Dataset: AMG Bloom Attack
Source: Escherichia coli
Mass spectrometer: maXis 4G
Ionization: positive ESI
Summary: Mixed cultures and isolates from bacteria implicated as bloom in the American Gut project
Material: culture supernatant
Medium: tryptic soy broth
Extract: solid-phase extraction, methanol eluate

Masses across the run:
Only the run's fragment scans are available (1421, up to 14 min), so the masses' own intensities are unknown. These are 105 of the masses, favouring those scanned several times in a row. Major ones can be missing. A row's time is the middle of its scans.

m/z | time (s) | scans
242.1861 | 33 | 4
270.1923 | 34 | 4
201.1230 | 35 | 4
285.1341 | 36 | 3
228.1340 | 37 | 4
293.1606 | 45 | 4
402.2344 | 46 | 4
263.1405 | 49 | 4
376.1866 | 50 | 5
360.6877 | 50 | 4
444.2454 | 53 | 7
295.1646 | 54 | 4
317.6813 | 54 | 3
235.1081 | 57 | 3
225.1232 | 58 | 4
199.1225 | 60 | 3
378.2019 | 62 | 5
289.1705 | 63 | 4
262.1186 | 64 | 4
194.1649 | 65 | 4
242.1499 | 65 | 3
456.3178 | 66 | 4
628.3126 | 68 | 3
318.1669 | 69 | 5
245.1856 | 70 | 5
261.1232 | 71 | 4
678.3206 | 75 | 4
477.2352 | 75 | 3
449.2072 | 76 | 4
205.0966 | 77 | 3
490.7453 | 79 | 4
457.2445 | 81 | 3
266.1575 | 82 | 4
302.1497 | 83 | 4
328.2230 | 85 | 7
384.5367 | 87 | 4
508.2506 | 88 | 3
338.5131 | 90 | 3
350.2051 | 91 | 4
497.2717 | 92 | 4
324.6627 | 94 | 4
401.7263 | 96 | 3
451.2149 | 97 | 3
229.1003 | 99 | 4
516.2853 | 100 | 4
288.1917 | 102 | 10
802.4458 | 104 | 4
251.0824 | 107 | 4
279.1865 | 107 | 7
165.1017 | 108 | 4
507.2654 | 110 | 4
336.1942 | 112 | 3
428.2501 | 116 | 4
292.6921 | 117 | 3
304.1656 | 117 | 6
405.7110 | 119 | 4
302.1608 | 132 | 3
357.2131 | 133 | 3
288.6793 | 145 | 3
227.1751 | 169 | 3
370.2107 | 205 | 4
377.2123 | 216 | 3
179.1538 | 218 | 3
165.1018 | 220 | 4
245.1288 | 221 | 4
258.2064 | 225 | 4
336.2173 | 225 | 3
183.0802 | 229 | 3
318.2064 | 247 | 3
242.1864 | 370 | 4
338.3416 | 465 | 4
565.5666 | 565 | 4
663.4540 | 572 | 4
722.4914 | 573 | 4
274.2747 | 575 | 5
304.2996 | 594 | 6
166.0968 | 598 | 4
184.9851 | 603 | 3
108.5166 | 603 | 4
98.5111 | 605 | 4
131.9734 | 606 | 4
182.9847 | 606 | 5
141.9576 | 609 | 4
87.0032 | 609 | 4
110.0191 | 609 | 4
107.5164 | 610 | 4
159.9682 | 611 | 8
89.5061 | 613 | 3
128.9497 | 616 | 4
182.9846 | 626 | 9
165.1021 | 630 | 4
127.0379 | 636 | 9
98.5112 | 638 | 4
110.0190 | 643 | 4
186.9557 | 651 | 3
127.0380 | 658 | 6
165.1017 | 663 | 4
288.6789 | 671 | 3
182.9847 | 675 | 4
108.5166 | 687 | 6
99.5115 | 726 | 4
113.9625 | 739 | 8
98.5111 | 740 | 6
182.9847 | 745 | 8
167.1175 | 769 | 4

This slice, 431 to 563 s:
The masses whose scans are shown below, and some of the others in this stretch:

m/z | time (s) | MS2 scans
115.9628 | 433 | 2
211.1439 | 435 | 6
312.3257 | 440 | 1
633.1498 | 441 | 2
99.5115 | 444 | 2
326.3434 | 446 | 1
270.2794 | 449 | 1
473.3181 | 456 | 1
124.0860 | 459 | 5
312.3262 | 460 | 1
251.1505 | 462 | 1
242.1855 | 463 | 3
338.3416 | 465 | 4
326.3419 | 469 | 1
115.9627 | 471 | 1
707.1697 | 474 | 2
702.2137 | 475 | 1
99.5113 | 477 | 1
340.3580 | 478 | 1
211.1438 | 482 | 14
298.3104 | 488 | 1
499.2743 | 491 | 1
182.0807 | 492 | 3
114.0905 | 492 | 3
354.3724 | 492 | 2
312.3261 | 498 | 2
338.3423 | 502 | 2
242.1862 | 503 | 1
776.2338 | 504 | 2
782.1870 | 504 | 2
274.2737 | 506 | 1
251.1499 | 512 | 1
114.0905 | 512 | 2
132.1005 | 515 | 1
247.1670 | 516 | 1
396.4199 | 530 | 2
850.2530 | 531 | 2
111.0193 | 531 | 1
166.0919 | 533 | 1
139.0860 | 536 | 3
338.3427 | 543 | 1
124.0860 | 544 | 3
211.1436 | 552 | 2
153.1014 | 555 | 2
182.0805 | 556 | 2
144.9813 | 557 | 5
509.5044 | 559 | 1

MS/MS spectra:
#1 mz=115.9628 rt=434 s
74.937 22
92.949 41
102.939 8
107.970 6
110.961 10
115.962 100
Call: Likely inorganic or metal-containing ion.

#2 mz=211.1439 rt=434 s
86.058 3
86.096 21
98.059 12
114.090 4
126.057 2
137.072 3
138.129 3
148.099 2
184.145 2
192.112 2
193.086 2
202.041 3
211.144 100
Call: Ion C11H19N2O2+, likely [M+H]+ of C11H18N2O2; structure open. Class: Carboxylic acids and derivatives.
Structure candidates for C11H18N2O2 [M+H]+, most likely first: Cyclo(proline-leucine), CC(C)CC1NC(=O)C2CCCN2C1=O, p=22% | CCCCC1NC(=O)C2CCCN2C1=O, p=6% | other, p=72%
Peak assignments: 86.096: C5H12N+ | 98.059: C5H8NO+ | 114.090: C6H12NO+ | 211.144: C11H19N2O2+ (precursor)

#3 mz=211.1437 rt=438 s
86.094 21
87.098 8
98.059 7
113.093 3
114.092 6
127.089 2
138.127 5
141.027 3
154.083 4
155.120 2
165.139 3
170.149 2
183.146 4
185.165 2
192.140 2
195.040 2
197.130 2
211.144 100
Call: Ion C11H19N2O2+, likely [M+H]+ of C11H18N2O2; structure open.

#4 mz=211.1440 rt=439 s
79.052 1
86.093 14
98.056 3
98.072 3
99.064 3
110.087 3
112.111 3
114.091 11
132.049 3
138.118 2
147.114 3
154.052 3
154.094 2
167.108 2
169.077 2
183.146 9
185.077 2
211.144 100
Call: Ion formula C11H19N2O2+; adduct and structure open.

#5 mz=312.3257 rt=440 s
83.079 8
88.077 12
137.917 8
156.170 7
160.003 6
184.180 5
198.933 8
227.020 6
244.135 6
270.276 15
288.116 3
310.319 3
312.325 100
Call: Tentative composition C20H42NO+. This scan alone may not settle the call.

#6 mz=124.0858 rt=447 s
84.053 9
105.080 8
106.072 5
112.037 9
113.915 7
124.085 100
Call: Ion formula C6H10N3+; adduct and structure open. This scan alone may not settle the call.

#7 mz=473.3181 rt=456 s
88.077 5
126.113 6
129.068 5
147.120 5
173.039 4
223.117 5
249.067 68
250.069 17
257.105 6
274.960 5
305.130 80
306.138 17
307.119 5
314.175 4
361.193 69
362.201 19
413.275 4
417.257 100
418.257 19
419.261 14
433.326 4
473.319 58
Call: Ion C29H46O3P+, likely [M+H]+ of C29H45O3P; structure open. Class: Benzene and substituted derivatives.
Structure candidates for C29H45O3P [M+H]+, most likely first: CC(C)(C)c1ccc(OP(C)(=O)Oc2ccc(C(C)(C)C)cc2C(C)(C)C)c(C(C)(C)C)c1, p=25% | bis(2,4-ditert-butylphenyl) methyl phosphite, COP(Oc1ccc(C(C)(C)C)cc1C(C)(C)C)Oc1ccc(C(C)(C)C)cc1C(C)(C)C, p=14% | Cc1cc(C(C)(C)C)c(OP(O)Oc2ccc(C(C)(C)C)cc2C(C)(C)C)c(C(C)(C)C)c1, p=11% | other, p=50%
Peak assignments: 129.068: C10H9+ | 305.130: C17H22O3P+ | 361.193: C21H30O3P+ | 417.257: C25H38O3P+ | 473.319: C29H46O3P+ (precursor)

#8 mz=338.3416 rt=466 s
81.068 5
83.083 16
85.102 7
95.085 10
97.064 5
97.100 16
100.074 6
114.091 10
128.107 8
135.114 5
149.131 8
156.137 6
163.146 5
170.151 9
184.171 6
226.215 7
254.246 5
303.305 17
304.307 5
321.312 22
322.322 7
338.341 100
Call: Ion C22H44NO+, likely [M+H]+ of C22H43NO; structure open. Class: Fatty Acyls.
Peak assignments: 85.102: C6H13+ | 95.085: C7H11+ | 97.064: C6H9O+ | 97.100: C7H13+ | 100.074: C5H10NO+ | 114.091: C6H12NO+ | 128.107: C7H14NO+ | 135.114: C10H15+ | 149.131: C11H17+ | 156.137: C9H18NO+ | 163.146: C12H19+ | 170.151: C10H20NO+ | 226.215: C14H28NO+ | 254.246: C16H32NO+ | 303.305: C22H39+ | 321.312: C22H41O+ | 338.341: C22H44NO+ (precursor)

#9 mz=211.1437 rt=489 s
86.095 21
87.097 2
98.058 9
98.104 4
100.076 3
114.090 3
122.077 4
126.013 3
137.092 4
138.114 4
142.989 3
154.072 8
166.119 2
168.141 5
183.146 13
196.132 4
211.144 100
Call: Ion formula C11H19N2O2+; adduct and structure open. Class: Carboxylic acids and derivatives.
Structure candidates for C11H18N2O2 [M+H]+, most likely first: Cyclo(proline-leucine), CC(C)CC1NC(=O)C2CCCN2C1=O, p=34% | CCCCC1NC(=O)C2CCCN2C1=O, p=4% | other, p=62%
Peak assignments: 86.095: C5H12N+ | 98.058: C5H8NO+ | 100.076: C5H10NO+ | 114.090: C6H12NO+ | 211.144: C11H19N2O2+ (precursor)

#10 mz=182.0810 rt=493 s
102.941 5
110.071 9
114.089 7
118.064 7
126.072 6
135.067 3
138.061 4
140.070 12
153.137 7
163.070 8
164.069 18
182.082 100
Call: Ion C9H12NO3+, likely [M+H]+ of C9H11NO3; structure open.
Structure candidates for C9H11NO3 [M+H]+, most likely first: O=C(O)CCC(O)c1cccnc1, p=27% | 2-acetyl-8-hydroxy-6,7-dihydro-5H-pyrrolizin-3-one, CC(=O)C1=CC2(O)CCCN2C1=O, p=10% | 7-oxo-2,3,5,6-tetrahydro-1H-indolizine-8-carboxylic acid, O=C(O)C1=C2CCCN2CCC1=O, p=6% | other, p=57%
Peak assignments: 118.064: C8H8N+ | 140.070: C7H10NO2+ | 164.069: C9H10NO2+ | 182.082: C9H12NO3+ (precursor)

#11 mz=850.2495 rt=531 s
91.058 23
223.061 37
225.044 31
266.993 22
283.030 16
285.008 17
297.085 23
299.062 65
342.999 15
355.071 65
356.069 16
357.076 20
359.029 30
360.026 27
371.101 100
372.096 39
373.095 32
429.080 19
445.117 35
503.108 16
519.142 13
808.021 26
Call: Likely siloxane background ion.

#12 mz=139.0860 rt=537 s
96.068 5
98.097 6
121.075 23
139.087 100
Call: Ion C7H11N2O+, likely [M+H]+ of C7H10N2O; structure open.
Structure candidates for C7H10N2O [M+H]+, most likely first: (4-amino-5-methyl-3-pyridinyl)methanol, Cc1cncc(CO)c1N, p=28% | (5-cyclopropyl-1H-imidazol-2-yl)methanol, OCc1ncc(C2CC2)[nH]1, p=6% | other, p=66%
Peak assignments: 121.075: C7H9N2+ | 139.087: C7H11N2O+ (precursor)

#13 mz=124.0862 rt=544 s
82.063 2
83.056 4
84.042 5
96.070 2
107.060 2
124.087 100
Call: Tentative composition C6H10N3+.

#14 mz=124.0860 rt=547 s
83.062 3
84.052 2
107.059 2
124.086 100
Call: Ion formula C6H10N3+; adduct and structure open. This scan alone may not settle the call.

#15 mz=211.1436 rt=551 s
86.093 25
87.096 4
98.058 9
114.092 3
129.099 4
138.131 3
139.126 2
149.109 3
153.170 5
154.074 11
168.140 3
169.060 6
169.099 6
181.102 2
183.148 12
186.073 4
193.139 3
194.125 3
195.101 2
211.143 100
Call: Ion formula C11H19N2O2+; adduct and structure open.

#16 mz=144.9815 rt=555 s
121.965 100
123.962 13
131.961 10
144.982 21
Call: Likely inorganic or metal-containing ion.

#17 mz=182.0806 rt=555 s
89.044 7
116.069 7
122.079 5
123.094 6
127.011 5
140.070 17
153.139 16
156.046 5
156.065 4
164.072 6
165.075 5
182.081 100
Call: Tentative composition C9H12NO3+. This scan alone may not settle the call.

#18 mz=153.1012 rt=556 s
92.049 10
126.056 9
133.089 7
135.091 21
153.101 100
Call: Tentative composition C8H13N2O+.
Structure candidates for C8H12N2O [M+H]+, most likely first: 1-(2,6-diaminophenyl)ethanol, CC(O)c1c(N)cccc1N, p=10% | other, p=90%
Peak assignments: 92.049: C6H6N+ | 135.091: C8H11N2+ | 153.101: C8H13N2O+ (precursor)

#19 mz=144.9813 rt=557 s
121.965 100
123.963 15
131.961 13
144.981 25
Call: Likely inorganic or metal-containing ion.

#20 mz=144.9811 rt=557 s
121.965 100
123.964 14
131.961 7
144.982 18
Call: Likely inorganic or metal-containing ion. This scan alone may not settle the call.

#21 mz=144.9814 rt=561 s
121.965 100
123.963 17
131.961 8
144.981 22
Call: Likely inorganic or metal-containing ion.

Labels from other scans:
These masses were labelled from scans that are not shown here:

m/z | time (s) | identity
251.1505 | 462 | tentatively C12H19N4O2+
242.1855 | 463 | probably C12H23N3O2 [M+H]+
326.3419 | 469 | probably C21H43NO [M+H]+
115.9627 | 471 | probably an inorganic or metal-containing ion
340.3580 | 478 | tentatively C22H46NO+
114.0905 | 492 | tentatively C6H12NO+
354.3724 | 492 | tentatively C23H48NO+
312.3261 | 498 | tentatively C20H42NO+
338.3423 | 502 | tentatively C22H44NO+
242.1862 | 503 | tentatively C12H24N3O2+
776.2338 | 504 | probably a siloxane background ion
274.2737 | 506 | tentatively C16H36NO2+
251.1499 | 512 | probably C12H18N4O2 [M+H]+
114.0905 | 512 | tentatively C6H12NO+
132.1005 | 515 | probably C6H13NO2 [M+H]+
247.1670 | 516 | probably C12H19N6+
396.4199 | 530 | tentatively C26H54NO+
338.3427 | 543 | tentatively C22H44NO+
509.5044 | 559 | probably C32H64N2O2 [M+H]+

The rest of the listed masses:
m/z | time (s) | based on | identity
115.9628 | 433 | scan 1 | probably an inorganic or metal-containing ion
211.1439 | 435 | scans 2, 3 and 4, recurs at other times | probably C11H18N2O2 [M+H]+ (perhaps background, or a peak's tail)
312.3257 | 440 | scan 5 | tentatively C20H42NO+
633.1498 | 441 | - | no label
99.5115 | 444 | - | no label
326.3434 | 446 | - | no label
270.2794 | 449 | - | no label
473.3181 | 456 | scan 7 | probably C29H45O3P [M+H]+
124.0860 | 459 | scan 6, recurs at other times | probably C6H10N3+ (perhaps background, or a peak's tail)
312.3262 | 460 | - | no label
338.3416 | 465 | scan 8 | probably C22H43NO [M+H]+
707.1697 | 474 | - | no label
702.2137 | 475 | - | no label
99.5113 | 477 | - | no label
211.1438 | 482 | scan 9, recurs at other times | C11H19N2O2+ (perhaps background, or a peak's tail)
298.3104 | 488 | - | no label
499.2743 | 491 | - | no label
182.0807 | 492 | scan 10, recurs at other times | probably C9H11NO3 [M+H]+ (perhaps background, or a peak's tail)
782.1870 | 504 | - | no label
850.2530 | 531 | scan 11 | probably a siloxane background ion
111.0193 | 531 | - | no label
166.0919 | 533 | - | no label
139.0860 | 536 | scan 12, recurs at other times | probably C7H10N2O [M+H]+ (perhaps background, or a peak's tail)
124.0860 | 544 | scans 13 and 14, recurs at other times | tentatively C6H10N3+ (perhaps background, or a peak's tail)
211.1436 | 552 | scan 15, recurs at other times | probably C11H19N2O2+ (perhaps background, or a peak's tail)
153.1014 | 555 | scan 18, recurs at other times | tentatively C8H13N2O+ (perhaps background, or a peak's tail)
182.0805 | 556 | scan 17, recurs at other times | tentatively C9H12NO3+ (perhaps background, or a peak's tail)
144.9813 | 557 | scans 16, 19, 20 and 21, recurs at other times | probably an inorganic or metal-containing ion (perhaps background, or a peak's tail)